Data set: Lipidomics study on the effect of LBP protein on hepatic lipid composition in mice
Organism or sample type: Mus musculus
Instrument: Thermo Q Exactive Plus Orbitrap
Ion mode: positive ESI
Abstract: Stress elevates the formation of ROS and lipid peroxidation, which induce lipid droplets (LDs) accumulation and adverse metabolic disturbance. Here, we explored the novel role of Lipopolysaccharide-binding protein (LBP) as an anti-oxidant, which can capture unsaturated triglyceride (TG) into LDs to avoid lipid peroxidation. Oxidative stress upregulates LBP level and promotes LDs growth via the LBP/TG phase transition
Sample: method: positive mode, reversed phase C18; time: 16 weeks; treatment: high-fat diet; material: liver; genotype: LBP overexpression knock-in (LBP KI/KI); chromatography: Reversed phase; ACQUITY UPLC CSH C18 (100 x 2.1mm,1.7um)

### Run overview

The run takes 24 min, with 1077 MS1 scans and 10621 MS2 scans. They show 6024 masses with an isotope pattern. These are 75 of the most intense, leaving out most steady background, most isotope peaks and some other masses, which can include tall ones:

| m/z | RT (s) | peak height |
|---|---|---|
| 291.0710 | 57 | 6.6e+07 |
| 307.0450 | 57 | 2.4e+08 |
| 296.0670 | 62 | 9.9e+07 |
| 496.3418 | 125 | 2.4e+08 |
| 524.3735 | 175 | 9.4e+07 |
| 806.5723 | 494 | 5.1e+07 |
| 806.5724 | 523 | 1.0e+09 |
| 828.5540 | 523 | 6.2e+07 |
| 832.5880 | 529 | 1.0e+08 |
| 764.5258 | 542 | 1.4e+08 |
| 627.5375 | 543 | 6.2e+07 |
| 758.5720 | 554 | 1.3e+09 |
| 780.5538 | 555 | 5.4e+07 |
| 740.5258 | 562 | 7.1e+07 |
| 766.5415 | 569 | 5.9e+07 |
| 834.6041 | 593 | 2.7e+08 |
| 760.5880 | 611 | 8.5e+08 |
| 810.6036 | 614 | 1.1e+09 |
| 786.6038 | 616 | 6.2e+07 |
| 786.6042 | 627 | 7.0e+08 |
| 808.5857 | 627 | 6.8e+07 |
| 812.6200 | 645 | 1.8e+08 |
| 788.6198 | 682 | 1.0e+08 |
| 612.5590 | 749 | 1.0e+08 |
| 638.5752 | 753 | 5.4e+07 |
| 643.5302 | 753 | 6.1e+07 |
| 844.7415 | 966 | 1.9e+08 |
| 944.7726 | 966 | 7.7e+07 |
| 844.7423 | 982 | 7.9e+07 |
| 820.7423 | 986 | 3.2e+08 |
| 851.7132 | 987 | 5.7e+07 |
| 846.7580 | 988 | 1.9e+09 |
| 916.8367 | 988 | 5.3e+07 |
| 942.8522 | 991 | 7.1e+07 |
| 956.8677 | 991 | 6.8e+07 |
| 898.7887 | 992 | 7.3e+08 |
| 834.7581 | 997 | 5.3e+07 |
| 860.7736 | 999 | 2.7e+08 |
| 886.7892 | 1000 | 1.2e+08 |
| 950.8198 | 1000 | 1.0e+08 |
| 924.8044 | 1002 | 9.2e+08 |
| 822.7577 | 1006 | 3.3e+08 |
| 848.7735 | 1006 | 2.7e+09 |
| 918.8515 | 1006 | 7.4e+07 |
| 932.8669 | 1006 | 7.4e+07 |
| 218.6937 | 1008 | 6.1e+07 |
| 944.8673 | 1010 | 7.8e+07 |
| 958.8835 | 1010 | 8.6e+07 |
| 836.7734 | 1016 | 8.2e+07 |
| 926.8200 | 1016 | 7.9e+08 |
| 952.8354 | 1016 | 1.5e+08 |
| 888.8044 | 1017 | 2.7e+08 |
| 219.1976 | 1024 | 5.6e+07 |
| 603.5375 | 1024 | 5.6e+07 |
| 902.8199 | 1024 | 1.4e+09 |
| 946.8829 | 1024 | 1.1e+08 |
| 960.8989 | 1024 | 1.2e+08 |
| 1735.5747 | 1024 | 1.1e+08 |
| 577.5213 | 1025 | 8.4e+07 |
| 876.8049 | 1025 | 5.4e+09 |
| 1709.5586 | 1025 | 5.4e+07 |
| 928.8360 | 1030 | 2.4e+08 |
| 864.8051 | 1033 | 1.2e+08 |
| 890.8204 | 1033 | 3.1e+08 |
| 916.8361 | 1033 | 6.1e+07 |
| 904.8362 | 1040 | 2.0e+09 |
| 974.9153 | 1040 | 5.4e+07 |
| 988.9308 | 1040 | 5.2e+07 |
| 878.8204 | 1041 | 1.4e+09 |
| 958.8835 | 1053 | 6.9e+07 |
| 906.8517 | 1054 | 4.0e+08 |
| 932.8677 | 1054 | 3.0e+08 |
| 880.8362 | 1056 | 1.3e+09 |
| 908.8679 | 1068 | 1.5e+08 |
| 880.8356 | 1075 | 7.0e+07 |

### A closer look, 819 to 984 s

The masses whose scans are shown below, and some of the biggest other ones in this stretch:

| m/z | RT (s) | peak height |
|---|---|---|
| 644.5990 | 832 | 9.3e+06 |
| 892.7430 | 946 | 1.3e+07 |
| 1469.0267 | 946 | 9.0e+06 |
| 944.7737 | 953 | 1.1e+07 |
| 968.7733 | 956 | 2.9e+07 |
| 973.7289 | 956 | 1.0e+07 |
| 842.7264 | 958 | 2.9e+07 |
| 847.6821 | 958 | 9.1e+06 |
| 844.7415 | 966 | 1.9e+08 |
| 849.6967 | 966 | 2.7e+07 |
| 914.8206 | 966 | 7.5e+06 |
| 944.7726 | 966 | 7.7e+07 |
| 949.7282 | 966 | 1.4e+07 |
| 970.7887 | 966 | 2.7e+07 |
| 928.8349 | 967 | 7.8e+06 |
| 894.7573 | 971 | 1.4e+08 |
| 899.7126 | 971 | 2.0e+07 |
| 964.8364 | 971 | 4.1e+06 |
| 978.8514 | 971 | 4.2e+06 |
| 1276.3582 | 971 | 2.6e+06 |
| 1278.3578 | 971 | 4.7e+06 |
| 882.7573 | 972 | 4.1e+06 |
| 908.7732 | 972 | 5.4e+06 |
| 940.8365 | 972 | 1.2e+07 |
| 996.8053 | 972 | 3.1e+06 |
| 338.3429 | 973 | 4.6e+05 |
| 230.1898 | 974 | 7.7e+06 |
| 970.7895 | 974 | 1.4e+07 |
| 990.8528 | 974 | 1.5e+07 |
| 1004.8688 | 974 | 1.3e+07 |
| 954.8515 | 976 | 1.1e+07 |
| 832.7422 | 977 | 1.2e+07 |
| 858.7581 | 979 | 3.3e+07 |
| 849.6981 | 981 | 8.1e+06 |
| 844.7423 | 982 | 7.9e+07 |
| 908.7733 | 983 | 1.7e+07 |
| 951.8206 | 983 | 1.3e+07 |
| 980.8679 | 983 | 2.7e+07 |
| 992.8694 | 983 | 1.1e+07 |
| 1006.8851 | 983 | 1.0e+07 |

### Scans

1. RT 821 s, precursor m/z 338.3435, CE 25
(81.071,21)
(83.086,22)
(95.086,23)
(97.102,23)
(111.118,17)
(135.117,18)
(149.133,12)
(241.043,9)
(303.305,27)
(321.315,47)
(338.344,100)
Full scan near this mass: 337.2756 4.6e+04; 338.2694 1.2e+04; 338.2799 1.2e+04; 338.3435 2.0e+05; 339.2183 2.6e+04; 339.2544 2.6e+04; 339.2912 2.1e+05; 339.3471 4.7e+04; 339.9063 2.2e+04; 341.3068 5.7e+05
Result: Composition C22H44NO+; not identified further. Estimated probability 1.00.
Peak assignments:
m/z 81.071 C6H9+
m/z 83.086 C6H11+
m/z 95.086 C7H11+
m/z 97.102 C7H13+
m/z 111.118 C8H15+
m/z 135.117 C10H15+
m/z 149.133 C11H17+
m/z 338.344 precursor

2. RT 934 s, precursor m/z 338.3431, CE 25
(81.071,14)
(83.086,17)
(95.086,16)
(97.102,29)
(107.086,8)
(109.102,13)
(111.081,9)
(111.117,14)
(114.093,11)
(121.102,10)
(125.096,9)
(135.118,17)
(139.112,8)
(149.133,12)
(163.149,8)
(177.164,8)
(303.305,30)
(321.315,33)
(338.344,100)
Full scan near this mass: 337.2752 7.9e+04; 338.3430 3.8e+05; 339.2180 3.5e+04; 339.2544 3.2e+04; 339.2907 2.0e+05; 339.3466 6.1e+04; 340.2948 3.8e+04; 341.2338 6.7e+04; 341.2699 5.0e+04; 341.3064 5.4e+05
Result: Composition C22H44NO+; not identified further. Estimated probability 1.00. Likely class: Fatty Acyls.
Peak assignments:
m/z 81.071 C6H9+
m/z 83.086 C6H11+
m/z 95.086 C7H11+
m/z 97.102 C7H13+
m/z 107.086 C8H11+
m/z 109.102 C8H13+
m/z 111.081 C7H11O+
m/z 111.117 C8H15+
m/z 114.093 C6H12NO+
m/z 125.096 C8H13O+
m/z 135.118 C10H15+
m/z 139.112 C9H15O+
m/z 149.133 C11H17+
m/z 163.149 C12H19+
m/z 338.344 precursor

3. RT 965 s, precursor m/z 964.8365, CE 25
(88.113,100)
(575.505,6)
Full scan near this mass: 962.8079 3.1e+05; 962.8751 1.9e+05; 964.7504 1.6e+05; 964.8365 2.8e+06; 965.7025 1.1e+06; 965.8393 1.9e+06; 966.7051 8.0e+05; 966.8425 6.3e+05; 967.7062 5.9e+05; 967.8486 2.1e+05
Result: Best ion formula, uncertain: C62H110NO6+. This scan alone may not settle the call. Estimated probability 0.71.
Peak assignments:
m/z 88.113 C5H14N+

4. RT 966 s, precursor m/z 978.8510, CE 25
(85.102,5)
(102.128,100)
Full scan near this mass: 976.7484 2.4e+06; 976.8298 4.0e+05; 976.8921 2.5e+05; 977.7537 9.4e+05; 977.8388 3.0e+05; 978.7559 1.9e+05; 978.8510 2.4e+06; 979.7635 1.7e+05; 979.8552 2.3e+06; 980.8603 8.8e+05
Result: Best ion formula, uncertain: C63H112NO6+. Estimated probability 0.84.
Peak assignments:
m/z 85.102 C6H13+

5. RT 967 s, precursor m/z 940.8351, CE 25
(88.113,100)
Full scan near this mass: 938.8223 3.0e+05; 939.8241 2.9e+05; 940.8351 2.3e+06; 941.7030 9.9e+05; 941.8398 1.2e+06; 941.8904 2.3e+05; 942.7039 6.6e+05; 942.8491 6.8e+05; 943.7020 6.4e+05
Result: Best ion formula, uncertain: C60H110NO6+. Estimated probability 0.82.

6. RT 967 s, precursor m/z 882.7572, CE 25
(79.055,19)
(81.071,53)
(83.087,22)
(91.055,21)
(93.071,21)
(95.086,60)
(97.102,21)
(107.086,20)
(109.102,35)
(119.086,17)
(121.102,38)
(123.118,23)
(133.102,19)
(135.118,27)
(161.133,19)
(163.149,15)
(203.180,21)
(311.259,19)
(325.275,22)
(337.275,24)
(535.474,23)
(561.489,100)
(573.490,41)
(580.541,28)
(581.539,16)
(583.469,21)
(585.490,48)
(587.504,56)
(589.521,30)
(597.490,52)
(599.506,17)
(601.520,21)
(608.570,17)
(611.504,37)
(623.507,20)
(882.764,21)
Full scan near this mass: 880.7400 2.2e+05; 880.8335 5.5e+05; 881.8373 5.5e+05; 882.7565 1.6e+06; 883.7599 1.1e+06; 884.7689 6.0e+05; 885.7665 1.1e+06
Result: triacylglycerol; TG 53:6; C56H96O6; [M+NH4]+.
Peak assignments:
m/z 79.055 C6H7+
m/z 81.071 C6H9+
m/z 83.087 C6H11+
m/z 91.055 C7H7+
m/z 93.071 C7H9+
m/z 95.086 C7H11+
m/z 97.102 C7H13+
m/z 107.086 C8H11+
m/z 109.102 C8H13+
m/z 119.086 C9H11+
m/z 123.118 C9H15+
m/z 133.102 C10H13+
m/z 135.118 C10H15+
m/z 161.133 C12H17+
m/z 163.149 C12H19+
m/z 203.180 C15H23+
m/z 623.507 C41H67O4+
m/z 882.764 precursor

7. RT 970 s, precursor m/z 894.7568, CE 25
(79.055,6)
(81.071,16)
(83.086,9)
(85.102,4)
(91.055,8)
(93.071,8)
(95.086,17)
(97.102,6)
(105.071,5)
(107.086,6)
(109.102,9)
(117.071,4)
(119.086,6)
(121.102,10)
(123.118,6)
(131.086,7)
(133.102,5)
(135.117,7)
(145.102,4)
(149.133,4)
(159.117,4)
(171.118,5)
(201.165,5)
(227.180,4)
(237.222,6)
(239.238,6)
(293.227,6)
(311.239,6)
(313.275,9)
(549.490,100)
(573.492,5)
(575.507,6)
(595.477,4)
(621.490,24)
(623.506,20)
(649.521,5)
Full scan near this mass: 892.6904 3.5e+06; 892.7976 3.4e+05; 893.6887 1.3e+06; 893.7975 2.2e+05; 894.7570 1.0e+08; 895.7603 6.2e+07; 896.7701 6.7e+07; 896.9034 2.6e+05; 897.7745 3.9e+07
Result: [M+NH4]+ of TG 54:7, C57H96O6 (rule-based lipid annotation).
Peak assignments:
m/z 79.055 C6H7+
m/z 81.071 C6H9+
m/z 83.086 C6H11+
m/z 85.102 C6H13+
m/z 91.055 C7H7+
m/z 93.071 C7H9+
m/z 95.086 C7H11+
m/z 97.102 C7H13+
m/z 105.071 C8H9+
m/z 107.086 C8H11+
m/z 109.102 C8H13+
m/z 117.071 C9H9+
m/z 119.086 C9H11+
m/z 123.118 C9H15+
m/z 131.086 C10H11+
m/z 133.102 C10H13+
m/z 135.117 C10H15+
m/z 145.102 C11H13+
m/z 159.117 C12H15+
m/z 171.118 C13H15+
m/z 201.165 C15H21+
m/z 227.180 C17H23+
m/z 239.238 C16H31O+
m/z 311.239 C22H31O+
m/z 573.492 C37H65O4+
m/z 575.507 C37H67O4+

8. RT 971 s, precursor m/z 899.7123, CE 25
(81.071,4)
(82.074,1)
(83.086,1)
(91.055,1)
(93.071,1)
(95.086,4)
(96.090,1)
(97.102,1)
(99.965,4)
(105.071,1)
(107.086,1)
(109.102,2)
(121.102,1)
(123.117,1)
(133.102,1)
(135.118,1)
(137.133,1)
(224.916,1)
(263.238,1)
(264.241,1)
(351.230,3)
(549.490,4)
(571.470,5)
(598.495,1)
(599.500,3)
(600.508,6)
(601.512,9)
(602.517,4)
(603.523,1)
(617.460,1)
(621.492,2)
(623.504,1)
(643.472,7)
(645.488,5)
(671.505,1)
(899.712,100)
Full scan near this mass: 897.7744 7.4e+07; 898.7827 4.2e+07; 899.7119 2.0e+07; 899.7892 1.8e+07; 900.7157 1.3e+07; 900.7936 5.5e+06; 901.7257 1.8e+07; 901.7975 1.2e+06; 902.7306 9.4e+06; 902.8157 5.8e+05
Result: Appears at about the same time as scan 7, and the two masses fit one molecule, C57H96O6, as [M+NH4]+ there and [M+Na]+ here. Without that clue: Low-mass fragments fit 135.118 C10H15+, 133.102 C10H13+, 123.117 C9H15+, 109.102 C8H13+, 107.086 C8H11+, 105.071 C8H9+, 97.102 C7H13+, 95.086 C7H11+, 93.071 C7H9+, 91.055 C7H7+, 83.086 C6H11+, 81.071 C6H9+.

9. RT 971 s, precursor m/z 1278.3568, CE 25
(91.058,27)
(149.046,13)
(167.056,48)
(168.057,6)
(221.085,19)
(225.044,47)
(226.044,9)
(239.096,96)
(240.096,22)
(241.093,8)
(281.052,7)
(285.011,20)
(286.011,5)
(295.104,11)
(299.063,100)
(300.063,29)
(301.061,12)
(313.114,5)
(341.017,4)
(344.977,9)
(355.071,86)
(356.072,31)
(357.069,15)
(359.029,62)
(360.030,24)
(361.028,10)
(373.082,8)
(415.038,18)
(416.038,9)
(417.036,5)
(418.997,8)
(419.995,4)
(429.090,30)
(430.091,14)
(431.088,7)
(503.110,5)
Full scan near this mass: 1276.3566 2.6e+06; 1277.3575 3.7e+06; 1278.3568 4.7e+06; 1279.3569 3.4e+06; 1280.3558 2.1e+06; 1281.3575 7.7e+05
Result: Reads as siloxane background ion. Estimated probability 0.95.

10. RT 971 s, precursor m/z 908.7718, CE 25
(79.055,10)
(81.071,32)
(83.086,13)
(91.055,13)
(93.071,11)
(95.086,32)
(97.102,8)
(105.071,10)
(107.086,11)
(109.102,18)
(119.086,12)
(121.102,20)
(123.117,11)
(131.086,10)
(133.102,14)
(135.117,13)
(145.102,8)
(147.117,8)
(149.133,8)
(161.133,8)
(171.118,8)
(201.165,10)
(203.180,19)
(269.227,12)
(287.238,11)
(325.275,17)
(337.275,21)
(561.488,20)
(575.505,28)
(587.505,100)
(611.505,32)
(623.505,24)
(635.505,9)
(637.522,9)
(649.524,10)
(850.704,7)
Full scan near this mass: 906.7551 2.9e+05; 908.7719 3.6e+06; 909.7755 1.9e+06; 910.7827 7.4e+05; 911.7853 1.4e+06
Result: Lipid: TG 55:7 (C58H98O6, [M+NH4]+).
Peak assignments:
m/z 79.055 C6H7+
m/z 81.071 C6H9+
m/z 83.086 C6H11+
m/z 91.055 C7H7+
m/z 93.071 C7H9+
m/z 95.086 C7H11+
m/z 97.102 C7H13+
m/z 105.071 C8H9+
m/z 107.086 C8H11+
m/z 109.102 C8H13+
m/z 119.086 C9H11+
m/z 123.117 C9H15+
m/z 131.086 C10H11+
m/z 133.102 C10H13+
m/z 135.117 C10H15+
m/z 145.102 C11H13+
m/z 147.117 C11H15+
m/z 149.133 C11H17+
m/z 161.133 C12H17+
m/z 171.118 C13H15+
m/z 201.165 C15H21+
m/z 203.180 C15H23+
m/z 637.522 C42H69O4+
m/z 649.524 C43H69O4+

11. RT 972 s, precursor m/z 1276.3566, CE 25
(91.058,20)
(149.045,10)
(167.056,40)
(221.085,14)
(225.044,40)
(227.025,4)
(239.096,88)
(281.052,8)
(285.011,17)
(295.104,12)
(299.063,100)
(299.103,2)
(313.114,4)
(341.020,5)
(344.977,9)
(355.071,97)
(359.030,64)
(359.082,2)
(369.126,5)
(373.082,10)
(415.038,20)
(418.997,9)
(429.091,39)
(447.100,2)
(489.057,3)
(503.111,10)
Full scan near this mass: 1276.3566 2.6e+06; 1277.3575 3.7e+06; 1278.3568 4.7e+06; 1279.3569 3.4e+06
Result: Reads as siloxane background ion. Estimated probability 0.95.

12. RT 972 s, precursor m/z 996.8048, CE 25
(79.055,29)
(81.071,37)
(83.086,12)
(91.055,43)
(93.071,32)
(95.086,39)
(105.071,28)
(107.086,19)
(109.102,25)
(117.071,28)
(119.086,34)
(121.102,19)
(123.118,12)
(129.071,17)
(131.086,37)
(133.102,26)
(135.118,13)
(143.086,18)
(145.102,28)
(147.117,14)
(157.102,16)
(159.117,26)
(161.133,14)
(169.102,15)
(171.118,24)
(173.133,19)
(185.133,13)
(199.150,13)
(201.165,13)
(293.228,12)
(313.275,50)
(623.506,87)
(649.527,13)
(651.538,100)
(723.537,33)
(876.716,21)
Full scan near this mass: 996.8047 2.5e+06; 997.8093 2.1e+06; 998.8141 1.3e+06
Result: Composition C65H106NO6+; not identified further. Estimated probability 0.98. Likely class: Glycerolipids.
Peak assignments:
m/z 79.055 C6H7+
m/z 81.071 C6H9+
m/z 83.086 C6H11+
m/z 91.055 C7H7+
m/z 93.071 C7H9+
m/z 95.086 C7H11+
m/z 105.071 C8H9+
m/z 107.086 C8H11+
m/z 109.102 C8H13+
m/z 117.071 C9H9+
m/z 119.086 C9H11+
m/z 123.118 C9H15+
m/z 129.071 C10H9+
m/z 131.086 C10H11+
m/z 133.102 C10H13+
m/z 135.118 C10H15+
m/z 143.086 C11H11+
m/z 145.102 C11H13+
m/z 147.117 C11H15+
m/z 157.102 C12H13+
m/z 159.117 C12H15+
m/z 161.133 C12H17+
m/z 169.102 C13H13+
m/z 171.118 C13H15+
m/z 173.133 C13H17+
m/z 185.133 C14H17+
m/z 199.150 C15H19+
m/z 201.165 C15H21+
m/z 293.228 C22H29+
m/z 623.506 C41H67O4+
m/z 651.538 C43H71O4+
m/z 876.716 C56H94NO6+

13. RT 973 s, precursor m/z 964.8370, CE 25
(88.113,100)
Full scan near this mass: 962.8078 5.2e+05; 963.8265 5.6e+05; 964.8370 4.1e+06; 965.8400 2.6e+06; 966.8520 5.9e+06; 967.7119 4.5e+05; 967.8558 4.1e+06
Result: Best ion formula, uncertain: C62H110NO6+. This scan alone may not settle the call. Estimated probability 0.71.
Peak assignments:
m/z 88.113 C5H14N+

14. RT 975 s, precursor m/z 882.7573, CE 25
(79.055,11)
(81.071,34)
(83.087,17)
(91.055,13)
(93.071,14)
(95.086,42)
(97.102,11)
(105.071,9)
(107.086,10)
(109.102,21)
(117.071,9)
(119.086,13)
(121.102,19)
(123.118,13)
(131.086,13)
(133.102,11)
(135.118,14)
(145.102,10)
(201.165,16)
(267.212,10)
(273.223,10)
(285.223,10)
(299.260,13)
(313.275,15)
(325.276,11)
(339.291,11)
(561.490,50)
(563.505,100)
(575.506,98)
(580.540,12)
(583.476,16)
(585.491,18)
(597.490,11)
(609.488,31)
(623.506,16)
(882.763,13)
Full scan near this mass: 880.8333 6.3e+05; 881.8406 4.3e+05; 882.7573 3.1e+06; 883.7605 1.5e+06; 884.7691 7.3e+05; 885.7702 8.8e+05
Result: triacylglycerol; TG 53:6; C56H96O6; [M+NH4]+.
Peak assignments:
m/z 79.055 C6H7+
m/z 81.071 C6H9+
m/z 83.087 C6H11+
m/z 91.055 C7H7+
m/z 93.071 C7H9+
m/z 95.086 C7H11+
m/z 97.102 C7H13+
m/z 105.071 C8H9+
m/z 107.086 C8H11+
m/z 109.102 C8H13+
m/z 117.071 C9H9+
m/z 119.086 C9H11+
m/z 123.118 C9H15+
m/z 131.086 C10H11+
m/z 133.102 C10H13+
m/z 135.118 C10H15+
m/z 145.102 C11H13+
m/z 201.165 C15H21+
m/z 267.212 C20H27+
m/z 273.223 C19H29O+
m/z 285.223 C20H29O+
m/z 299.260 C18H35O3+
m/z 325.276 C20H37O3+
m/z 339.291 C21H39O3+
m/z 561.490 C36H65O4+
m/z 575.506 C37H67O4+
m/z 583.476 C38H63O4+
m/z 585.491 C38H65O4+
m/z 882.763 precursor

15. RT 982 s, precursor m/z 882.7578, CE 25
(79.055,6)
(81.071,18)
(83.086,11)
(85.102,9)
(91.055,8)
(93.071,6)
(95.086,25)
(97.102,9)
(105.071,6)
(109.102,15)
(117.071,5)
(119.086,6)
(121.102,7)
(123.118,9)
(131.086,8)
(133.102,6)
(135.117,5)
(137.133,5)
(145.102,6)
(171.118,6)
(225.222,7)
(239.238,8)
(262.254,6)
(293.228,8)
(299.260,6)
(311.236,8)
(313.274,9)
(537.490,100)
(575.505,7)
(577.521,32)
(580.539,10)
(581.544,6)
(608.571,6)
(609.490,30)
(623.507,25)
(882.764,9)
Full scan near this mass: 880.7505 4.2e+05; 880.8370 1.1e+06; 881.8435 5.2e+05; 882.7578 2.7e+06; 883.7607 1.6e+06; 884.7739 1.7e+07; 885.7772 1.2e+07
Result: Lipid: TG 53:6 (C56H96O6, [M+NH4]+).
Peak assignments:
m/z 79.055 C6H7+
m/z 81.071 C6H9+
m/z 83.086 C6H11+
m/z 85.102 C6H13+
m/z 91.055 C7H7+
m/z 93.071 C7H9+
m/z 95.086 C7H11+
m/z 97.102 C7H13+
m/z 105.071 C8H9+
m/z 109.102 C8H13+
m/z 117.071 C9H9+
m/z 119.086 C9H11+
m/z 123.118 C9H15+
m/z 131.086 C10H11+
m/z 133.102 C10H13+
m/z 135.117 C10H15+
m/z 137.133 C10H17+
m/z 145.102 C11H13+
m/z 171.118 C13H15+
m/z 293.228 C22H29+
m/z 299.260 C18H35O3+
m/z 623.507 C41H67O4+
m/z 882.764 precursor

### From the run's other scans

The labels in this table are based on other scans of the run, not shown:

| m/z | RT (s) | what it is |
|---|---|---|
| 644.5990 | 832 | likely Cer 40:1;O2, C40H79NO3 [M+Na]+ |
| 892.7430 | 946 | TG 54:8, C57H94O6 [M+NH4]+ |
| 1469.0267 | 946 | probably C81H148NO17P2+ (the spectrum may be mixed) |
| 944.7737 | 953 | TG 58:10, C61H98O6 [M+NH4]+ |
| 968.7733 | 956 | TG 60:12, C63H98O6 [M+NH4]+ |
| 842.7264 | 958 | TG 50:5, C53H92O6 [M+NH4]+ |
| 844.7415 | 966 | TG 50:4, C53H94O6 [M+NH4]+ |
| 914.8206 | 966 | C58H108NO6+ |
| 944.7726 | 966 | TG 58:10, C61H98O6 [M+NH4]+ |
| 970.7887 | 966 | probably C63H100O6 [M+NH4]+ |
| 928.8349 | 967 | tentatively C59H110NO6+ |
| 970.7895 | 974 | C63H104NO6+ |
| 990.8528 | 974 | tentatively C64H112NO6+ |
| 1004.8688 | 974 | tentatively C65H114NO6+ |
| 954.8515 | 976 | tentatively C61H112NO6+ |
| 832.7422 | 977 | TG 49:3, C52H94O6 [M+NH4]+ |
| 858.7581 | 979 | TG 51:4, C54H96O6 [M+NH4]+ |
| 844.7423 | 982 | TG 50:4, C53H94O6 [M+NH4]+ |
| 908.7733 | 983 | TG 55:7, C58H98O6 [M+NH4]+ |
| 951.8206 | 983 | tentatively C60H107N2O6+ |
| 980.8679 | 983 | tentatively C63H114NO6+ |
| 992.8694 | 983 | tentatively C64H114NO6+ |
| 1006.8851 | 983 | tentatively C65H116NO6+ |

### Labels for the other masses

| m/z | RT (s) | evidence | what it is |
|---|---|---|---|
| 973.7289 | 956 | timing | probably [M+Na]+ of the molecule that gives 968.7733 (TG 60:12) |
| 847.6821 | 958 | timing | probably [M+Na]+ of the molecule that gives 842.7264 (TG 50:5) |
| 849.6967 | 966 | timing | probably [M+Na]+ of the molecule that gives 844.7415 (TG 50:4) |
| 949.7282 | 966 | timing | probably [M+Na]+ of the molecule that gives 944.7726 (TG 58:10) |
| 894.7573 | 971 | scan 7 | TG 54:7, C57H96O6 [M+NH4]+ |
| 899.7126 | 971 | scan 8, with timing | probably [M+Na]+ of the molecule that gives 894.7573 (TG 54:7) |
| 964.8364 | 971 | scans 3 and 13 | tentatively C62H110NO6+ |
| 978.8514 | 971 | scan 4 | tentatively C63H112NO6+ |
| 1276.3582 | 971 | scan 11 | probably a siloxane background ion |
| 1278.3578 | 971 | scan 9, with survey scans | probably an isotope peak of 1277.3583 |
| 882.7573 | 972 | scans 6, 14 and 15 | TG 53:6, C56H96O6 [M+NH4]+ |
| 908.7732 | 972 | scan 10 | TG 55:7, C58H98O6 [M+NH4]+ |
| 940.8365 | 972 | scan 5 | tentatively C60H110NO6+ |
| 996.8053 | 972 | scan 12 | C65H106NO6+ |
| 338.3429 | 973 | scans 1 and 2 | C22H44NO+ |
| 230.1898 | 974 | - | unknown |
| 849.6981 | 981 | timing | probably [M+Na]+ of the molecule that gives 844.7423 (TG 50:4) |

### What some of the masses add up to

- At 956 s, 2 masses probably come from one molecule, TG 60:12 (C63H98O6): 968.7733 [M+NH4]+ and 973.7289 [M+Na]+.
- At 958 s, 2 masses probably come from one molecule, TG 50:5 (C53H92O6): 842.7264 [M+NH4]+ and 847.6821 [M+Na]+.
- At 966 s, 2 masses probably come from one molecule, TG 50:4 (C53H94O6): 844.7415 [M+NH4]+ and 849.6967 [M+Na]+.
- At 966 s, 2 masses probably come from one molecule, TG 58:10 (C61H98O6): 944.7726 [M+NH4]+ and 949.7282 [M+Na]+.
- At 971 s, 2 masses probably come from one molecule, TG 54:7 (C57H96O6): 894.7573 [M+NH4]+ and 899.7126 [M+Na]+.
- At 982 s, 2 masses probably come from one molecule, TG 50:4 (C53H94O6): 844.7423 [M+NH4]+ and 849.6981 [M+Na]+.